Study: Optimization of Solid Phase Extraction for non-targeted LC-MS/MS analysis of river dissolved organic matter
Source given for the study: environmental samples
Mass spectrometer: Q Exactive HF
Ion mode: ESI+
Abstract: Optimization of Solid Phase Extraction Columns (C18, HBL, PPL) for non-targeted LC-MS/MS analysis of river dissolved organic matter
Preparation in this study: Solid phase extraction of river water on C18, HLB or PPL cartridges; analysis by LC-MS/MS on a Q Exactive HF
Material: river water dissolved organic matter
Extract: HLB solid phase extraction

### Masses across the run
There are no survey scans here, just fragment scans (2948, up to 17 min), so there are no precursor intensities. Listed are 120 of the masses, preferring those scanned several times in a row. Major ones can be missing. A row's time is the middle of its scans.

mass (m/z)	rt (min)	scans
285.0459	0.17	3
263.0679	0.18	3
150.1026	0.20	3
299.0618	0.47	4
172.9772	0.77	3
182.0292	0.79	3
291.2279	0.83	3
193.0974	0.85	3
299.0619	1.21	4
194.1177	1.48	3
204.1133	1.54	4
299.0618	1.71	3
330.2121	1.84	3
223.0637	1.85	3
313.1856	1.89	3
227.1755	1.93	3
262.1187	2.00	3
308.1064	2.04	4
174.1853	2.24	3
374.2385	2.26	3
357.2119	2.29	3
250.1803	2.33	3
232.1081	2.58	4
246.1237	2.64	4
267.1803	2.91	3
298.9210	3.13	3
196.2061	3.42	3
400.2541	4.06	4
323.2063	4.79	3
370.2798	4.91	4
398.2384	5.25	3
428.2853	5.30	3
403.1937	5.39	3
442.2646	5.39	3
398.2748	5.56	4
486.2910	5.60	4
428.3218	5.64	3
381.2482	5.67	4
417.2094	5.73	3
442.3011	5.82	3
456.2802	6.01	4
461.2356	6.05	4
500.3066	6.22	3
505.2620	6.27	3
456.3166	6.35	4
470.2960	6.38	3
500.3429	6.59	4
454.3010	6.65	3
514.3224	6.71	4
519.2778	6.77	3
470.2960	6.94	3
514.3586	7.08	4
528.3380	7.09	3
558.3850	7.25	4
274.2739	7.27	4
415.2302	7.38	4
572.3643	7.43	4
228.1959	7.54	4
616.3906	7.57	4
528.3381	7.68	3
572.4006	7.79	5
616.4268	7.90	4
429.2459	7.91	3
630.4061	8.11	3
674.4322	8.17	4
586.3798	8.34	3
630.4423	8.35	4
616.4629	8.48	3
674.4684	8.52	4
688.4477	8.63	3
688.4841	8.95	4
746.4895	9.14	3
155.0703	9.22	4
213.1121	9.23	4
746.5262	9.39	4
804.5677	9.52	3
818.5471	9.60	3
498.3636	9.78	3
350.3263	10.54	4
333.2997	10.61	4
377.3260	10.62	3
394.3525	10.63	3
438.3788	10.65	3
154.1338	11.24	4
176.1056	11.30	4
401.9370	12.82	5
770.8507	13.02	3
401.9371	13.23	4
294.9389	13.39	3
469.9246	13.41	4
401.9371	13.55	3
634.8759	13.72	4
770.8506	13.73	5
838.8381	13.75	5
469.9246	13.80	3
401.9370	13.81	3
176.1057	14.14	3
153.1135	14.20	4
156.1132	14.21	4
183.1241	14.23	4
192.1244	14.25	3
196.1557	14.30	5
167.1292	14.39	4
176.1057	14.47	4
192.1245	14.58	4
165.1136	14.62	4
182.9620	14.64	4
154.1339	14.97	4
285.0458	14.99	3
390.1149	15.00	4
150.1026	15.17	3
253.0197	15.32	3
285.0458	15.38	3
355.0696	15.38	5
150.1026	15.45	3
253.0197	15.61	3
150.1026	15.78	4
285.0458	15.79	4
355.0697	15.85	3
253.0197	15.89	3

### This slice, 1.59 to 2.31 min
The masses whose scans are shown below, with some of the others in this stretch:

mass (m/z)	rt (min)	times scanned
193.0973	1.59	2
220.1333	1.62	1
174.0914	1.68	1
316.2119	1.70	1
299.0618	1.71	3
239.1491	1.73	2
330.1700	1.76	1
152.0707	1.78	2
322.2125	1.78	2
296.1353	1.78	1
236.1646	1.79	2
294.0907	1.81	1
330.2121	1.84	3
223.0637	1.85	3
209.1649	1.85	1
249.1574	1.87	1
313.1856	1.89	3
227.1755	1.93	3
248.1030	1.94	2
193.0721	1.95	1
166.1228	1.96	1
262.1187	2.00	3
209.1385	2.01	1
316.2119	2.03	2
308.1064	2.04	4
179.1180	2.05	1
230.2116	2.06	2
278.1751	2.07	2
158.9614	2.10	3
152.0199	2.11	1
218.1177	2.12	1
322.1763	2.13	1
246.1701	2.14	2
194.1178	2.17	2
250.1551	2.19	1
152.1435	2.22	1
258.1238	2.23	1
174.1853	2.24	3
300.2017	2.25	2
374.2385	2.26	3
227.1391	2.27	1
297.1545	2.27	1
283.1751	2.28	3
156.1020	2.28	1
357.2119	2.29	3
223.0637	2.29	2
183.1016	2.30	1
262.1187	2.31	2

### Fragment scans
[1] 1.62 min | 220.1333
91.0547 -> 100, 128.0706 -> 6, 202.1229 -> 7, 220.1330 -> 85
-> Composition C13H18NO2+; not identified further.
Annotated peaks: 91.0547 = C7H7+ | 128.0706 = C6H10NO2+ | 202.1229 = C13H16NO+ | 220.1330 = C13H18NO2+ (precursor)

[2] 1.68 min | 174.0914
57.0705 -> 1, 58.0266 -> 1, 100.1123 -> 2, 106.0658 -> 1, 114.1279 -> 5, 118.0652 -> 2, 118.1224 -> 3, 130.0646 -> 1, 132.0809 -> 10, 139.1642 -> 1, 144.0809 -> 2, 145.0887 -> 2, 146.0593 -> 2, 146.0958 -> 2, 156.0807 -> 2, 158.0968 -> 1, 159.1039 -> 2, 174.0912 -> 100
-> Composition C11H12NO+; not identified further.
Candidates for C11H11NO [M+H]+, with the chance of each: 0.29 Pyroquilon, O=C1CCc2cccc3c2N1CC3 | 0.71 other
Annotated peaks: 106.0658 = C7H8N+ | 118.0652 = C8H8N+ | 130.0646 = C9H8N+ | 132.0809 = C9H10N+ | 144.0809 = C10H10N+ | 145.0887 = C10H11N+• | 146.0593 = C9H8NO+ | 146.0958 = C10H12N+ | 156.0807 = C11H10N+ | 174.0912 = C11H12NO+ (precursor)

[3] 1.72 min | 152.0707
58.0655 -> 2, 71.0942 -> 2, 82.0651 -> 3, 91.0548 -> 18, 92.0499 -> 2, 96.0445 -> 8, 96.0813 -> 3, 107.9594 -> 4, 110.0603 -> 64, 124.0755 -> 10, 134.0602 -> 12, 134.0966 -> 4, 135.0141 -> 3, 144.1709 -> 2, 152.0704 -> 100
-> Composition C8H10NO2+; not identified further.
Annotated peaks: 82.0651 = C5H8N+ | 91.0548 = C7H7+ | 96.0445 = C5H6NO+ | 96.0813 = C6H10N+ | 110.0603 = C6H8NO+ | 124.0755 = C7H10NO+ | 134.0602 = C8H8NO+ | 152.0704 = C8H10NO2+ (precursor)

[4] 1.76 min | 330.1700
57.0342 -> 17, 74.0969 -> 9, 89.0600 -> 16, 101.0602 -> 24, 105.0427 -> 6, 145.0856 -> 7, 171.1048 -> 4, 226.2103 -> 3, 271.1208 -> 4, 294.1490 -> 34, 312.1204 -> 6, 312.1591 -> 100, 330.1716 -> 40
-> Likely formula C19H23NO4 ([M+H]+, ion C19H24NO4+).
Candidates for C19H23NO4 [M+H]+, with the chance of each: 0.24 Naloxol, C=CCN1CCC23c4c5ccc(O)c4OC2C(O)CCC3(O)C1C5 | 0.06 C=CCN1CC2Cc3ccc(O)c4c3C3(C1)C(O4)C(O)CCC23O | 0.04 C=CCN1CCC23C4=C5CC(=O)C(O)=C4OC2CCCC3(O)C1C5 | 0.04 C=CCN1CCC23CC(=O)CCC2(O)C1Cc1ccc(O)c(O)c13 | 0.03 Oc1ccc2c3c1OC1C(O)CCC4(O)C(C2)N(C2CC2)CCC314 | 0.59 other
Annotated peaks: 57.0342 = C3H5O+ | 74.0969 = C4H12N+ | 101.0602 = C5H9O2+ | 145.0856 = C7H13O3+ | 294.1490 = C19H20NO2+ | 312.1591 = C19H22NO3+ | 330.1716 = C19H24NO4+ (precursor)

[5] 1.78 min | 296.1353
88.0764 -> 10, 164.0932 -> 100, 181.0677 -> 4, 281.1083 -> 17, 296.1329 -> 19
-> Likely formula C12H17N5O4 ([M+H]+, ion C12H18N5O4+).
Candidates for C12H17N5O4 [M+H]+, with the chance of each: 0.20 N6,N6-Dimethyladenosine, CN(C)c1ncnc2c1ncn2C1OC(CO)C(O)C1O | 0.07 n6-ethyladenosine, CCNc1ncnc2c1ncn2C1OC(CO)C(O)C1O | 0.73 other
Annotated peaks: 88.0764 = C4H10NO+ | 164.0932 = C7H10N5+ | 296.1329 = C12H18N5O4+ (precursor)

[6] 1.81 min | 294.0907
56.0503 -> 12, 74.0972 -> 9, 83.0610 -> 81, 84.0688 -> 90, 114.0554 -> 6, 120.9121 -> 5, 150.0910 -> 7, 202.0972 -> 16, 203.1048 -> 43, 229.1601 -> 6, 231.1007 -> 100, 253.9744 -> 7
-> Likely formula C13H15N3O3S ([M+H]+, ion C13H16N3O3S+).
Annotated peaks: 56.0503 = C3H6N+ | 83.0610 = C4H7N2+ | 114.0554 = C5H8NO2+ | 150.0910 = C9H12NO+ | 202.0972 = C11H12N3O+ | 203.1048 = C11H13N3O+• | 231.1007 = C12H13N3O2+•

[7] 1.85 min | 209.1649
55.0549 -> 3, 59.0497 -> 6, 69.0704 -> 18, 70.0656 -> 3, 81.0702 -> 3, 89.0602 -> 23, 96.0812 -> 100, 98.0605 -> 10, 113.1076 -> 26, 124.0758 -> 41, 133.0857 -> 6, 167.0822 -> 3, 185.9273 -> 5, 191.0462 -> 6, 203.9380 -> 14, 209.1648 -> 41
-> Composition C12H21N2O+; not identified further.
Annotated peaks: 59.0497 = C3H7O+ | 69.0704 = C5H9+ | 96.0812 = C6H10N+ | 98.0605 = C5H8NO+ | 113.1076 = C6H13N2+ | 124.0758 = C7H10NO+ | 209.1648 = C12H21N2O+ (precursor)

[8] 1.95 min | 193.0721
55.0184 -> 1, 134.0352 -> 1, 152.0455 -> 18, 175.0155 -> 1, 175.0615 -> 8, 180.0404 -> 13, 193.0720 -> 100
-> Composition C8H9N4O2+; not identified further.
Annotated peaks: 55.0184 = C3H3O+ | 134.0352 = C6H4N3O+ | 152.0455 = C6H6N3O2+ | 175.0615 = C8H7N4O+ | 193.0720 = C8H9N4O2+ (precursor)

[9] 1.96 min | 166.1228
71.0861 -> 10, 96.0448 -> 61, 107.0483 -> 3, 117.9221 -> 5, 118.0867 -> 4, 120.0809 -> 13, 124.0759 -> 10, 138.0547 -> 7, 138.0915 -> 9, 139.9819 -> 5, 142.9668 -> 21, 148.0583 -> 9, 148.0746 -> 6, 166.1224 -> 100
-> Composition C10H16NO+; not identified further.
Annotated peaks: 71.0861 = C5H11+ | 96.0448 = C5H6NO+ | 120.0809 = C8H10N+ | 124.0759 = C7H10NO+ | 138.0915 = C8H12NO+ | 166.1224 = C10H16NO+ (precursor)

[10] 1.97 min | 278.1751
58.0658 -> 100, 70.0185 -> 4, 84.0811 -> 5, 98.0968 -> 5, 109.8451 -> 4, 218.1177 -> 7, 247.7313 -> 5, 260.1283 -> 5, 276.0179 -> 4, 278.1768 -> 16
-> Likely formula C16H23NO3 ([M+H]+, ion C16H24NO3+).
Candidates for C16H23NO3 [M+H]+, with the chance of each: 0.21 CN(C)CC1CCCCC1(O)c1cccc(C(=O)O)c1 | 0.11 COc1cccc(C2(O)CC(=O)CCC2CN(C)C)c1 | 0.68 other
Annotated peaks: 58.0658 = C3H8N+ | 84.0811 = C5H10N+ | 98.0968 = C6H12N+ | 218.1177 = C13H16NO2+ | 278.1768 = C16H24NO3+ (precursor)

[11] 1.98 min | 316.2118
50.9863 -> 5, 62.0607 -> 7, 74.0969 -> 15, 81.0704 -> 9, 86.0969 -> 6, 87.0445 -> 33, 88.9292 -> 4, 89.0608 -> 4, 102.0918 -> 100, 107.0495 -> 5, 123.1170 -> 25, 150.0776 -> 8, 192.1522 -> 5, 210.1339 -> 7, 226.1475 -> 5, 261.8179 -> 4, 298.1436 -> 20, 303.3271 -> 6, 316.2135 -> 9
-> Likely formula C16H29NO5 ([M+H]+, ion C16H30NO5+).
Candidates for C16H29NO5 [M+H]+, with the chance of each: 0.40 COC(=O)CCC(=O)OCCN1C(C)(C)CC(O)CC1(C)C | 0.60 other
Annotated peaks: 62.0607 = C2H8NO+ | 74.0969 = C4H12N+ | 81.0704 = C6H9+ | 86.0969 = C5H12N+ | 87.0445 = C4H7O2+ | 89.0608 = C4H9O2+ | 102.0918 = C5H12NO+ | 107.0495 = C7H7O+ | 123.1170 = C9H15+ | 210.1339 = C8H20NO5+ | 316.2135 = C16H30NO5+ (precursor)

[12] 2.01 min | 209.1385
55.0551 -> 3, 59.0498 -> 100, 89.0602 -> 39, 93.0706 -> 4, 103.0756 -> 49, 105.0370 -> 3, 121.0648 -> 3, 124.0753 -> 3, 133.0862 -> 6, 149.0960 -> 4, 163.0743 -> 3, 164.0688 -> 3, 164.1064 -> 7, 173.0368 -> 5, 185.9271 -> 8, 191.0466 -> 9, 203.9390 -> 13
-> Likely COCCOCCOCCOCCO (C9H20O5, [M+H]+).
Candidates for C9H20O5 [M+H]+, with the chance of each: 0.80 COCCOCCOCCOCCO | 0.20 other
Annotated peaks: 59.0498 = C3H7O+ | 89.0602 = C4H9O2+ | 103.0756 = C5H11O2+ (piece *CCOCCOC) | 133.0862 = C6H13O3+

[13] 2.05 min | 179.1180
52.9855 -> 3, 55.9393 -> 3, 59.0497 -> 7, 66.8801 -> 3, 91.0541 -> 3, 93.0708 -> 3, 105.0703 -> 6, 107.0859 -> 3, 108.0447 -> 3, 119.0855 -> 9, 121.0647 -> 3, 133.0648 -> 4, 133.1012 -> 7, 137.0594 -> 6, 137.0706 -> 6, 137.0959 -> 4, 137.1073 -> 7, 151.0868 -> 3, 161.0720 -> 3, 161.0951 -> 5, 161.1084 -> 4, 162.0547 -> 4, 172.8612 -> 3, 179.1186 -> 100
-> Composition C10H15N2O+; not identified further.
Annotated peaks: 59.0497 = C3H7O+ | 91.0541 = C7H7+ | 93.0708 = C7H9+ | 105.0703 = C8H9+ | 107.0859 = C8H11+ | 108.0447 = C6H6NO+ | 119.0855 = C9H11+ | 121.0647 = C8H9O+ | 133.0648 = C9H9O+ | 137.0706 = C7H9N2O+ | 137.0959 = C9H13O+ | 137.1073 = C8H13N2+ | 151.0868 = C8H11N2O+ | 161.1084 = C10H13N2+ | 179.1186 = C10H15N2O+ (precursor)

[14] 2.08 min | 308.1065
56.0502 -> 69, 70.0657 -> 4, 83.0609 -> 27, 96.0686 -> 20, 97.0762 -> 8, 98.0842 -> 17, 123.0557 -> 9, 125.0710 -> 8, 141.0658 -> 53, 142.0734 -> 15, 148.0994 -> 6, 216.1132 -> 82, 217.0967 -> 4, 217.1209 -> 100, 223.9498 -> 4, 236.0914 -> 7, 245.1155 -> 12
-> Small ions: 141.0658 C6H9N2O2+, 125.0710 C6H9N2O+, 123.0557 C6H7N2O+, 97.0762 C5H9N2+, 83.0609 C4H7N2+.

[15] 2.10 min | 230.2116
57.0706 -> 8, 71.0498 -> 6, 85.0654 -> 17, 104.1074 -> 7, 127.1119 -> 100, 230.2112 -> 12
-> Composition C13H28NO2+; not identified further.
Annotated peaks: 57.0706 = C4H9+ | 71.0498 = C4H7O+ | 85.0654 = C5H9O+ | 104.1074 = C5H14NO+ | 127.1119 = C8H15O+ | 230.2112 = C13H28NO2+ (precursor)

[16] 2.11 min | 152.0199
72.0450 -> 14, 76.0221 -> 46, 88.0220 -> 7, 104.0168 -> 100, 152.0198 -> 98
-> Tentative composition C4H10NOS2+.
Annotated peaks: 72.0450 = C3H6NO+ | 76.0221 = C2H6NS+ | 88.0220 = C3H6NS+ | 104.0168 = C3H6NOS+ | 152.0198 = C4H10NOS2+ (precursor)

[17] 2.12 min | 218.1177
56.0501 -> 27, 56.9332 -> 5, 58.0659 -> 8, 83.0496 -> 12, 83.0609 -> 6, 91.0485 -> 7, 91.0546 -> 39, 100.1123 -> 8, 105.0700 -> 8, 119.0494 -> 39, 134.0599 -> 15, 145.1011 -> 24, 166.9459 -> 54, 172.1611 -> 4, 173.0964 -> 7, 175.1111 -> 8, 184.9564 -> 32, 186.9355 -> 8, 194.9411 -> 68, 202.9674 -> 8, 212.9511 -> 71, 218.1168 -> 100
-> Tentative composition C13H16NO2+.

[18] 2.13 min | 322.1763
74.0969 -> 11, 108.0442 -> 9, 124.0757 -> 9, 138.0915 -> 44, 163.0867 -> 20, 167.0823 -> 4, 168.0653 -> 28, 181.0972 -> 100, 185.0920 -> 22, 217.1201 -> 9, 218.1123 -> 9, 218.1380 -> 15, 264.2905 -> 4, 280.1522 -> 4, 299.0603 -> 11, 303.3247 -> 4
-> Formula candidates: C16H24N3O4+, score 0.83. Top candidate: [M+H]+ of C16H23N3O4. Under C16H24N3O4+: fragments: 185.0920 C8H13N2O3+, 181.0972 C9H13N2O2+, 168.0653 C8H10NO3+, 167.0823 C8H11N2O2+, 163.0867 C9H11N2O+, 138.0915 C8H12NO+, 124.0757 C7H10NO+, 108.0442 C6H6NO+, 74.0969 C4H12N+.

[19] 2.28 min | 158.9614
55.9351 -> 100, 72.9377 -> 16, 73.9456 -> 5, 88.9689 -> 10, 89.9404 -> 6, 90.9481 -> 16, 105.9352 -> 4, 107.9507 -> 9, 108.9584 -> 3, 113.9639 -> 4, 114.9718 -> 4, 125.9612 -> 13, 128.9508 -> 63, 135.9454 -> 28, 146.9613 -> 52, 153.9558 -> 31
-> Likely salt cluster ion.

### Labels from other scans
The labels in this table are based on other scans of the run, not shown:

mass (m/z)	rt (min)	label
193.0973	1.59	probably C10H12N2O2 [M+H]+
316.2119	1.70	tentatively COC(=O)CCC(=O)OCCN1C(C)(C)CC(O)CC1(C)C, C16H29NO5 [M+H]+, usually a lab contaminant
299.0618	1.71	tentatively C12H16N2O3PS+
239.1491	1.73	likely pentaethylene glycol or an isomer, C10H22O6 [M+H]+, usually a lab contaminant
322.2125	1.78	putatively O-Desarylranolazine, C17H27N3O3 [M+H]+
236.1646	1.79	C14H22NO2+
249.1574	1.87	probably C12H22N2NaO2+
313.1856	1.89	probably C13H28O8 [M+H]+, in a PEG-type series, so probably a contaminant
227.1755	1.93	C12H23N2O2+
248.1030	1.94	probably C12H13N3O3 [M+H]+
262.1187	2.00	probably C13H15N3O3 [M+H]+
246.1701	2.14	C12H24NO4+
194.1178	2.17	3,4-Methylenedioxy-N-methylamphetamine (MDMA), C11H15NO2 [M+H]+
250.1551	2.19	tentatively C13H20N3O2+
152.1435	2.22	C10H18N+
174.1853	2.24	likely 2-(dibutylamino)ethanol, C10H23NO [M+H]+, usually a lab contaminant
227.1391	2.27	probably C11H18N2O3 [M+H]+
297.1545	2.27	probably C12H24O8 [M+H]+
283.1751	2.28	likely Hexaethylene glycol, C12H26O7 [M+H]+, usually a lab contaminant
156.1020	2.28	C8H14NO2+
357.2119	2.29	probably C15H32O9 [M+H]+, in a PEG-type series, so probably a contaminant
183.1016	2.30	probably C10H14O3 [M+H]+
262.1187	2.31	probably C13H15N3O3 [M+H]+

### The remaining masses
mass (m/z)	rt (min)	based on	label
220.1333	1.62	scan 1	C13H18NO2+
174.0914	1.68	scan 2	C11H12NO+
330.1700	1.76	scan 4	probably C19H23NO4 [M+H]+
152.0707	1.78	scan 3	C8H10NO2+
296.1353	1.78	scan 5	probably C12H17N5O4 [M+H]+
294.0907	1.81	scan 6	probably C13H15N3O3S [M+H]+
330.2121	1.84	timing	probably [M+NH4]+ of the molecule that gives 313.1856 (C13H28O8), in a PEG-type series, so probably a contaminant
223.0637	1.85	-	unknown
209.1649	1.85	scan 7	C12H21N2O+
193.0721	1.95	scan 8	C8H9N4O2+
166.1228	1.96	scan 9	C10H16NO+
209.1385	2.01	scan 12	likely COCCOCCOCCOCCO, C9H20O5 [M+H]+, usually a lab contaminant
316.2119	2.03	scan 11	probably C16H29NO5 [M+H]+
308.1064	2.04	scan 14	unknown
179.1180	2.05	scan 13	C10H15N2O+
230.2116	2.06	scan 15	C13H28NO2+
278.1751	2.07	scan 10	probably C16H23NO3 [M+H]+
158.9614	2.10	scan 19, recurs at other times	probably a salt cluster ion (perhaps background, or a peak's tail)
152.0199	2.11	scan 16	tentatively C4H10NOS2+
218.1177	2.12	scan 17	tentatively C13H16NO2+
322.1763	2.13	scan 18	unknown
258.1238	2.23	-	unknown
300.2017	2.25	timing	probably [M+NH4]+ of the molecule that gives 283.1751 (likely Hexaethylene glycol), usually a lab contaminant
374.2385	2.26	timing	probably [M+NH4]+ of the molecule that gives 357.2119 (C15H32O9), in a PEG-type series, so probably a contaminant
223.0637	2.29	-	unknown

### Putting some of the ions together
- At 1.89 min, 2 masses probably come from one molecule, C13H28O8, in a PEG-type series, so probably a contaminant: 313.1856 [M+H]+ and 330.2121 [M+NH4]+.
- At 2.28 min, 2 masses probably come from one molecule, likely Hexaethylene glycol (C12H26O7), usually a lab contaminant: 283.1751 [M+H]+ and 300.2017 [M+NH4]+.
- At 2.29 min, 2 masses probably come from one molecule, C15H32O9, in a PEG-type series, so probably a contaminant: 357.2119 [M+H]+ and 374.2385 [M+NH4]+.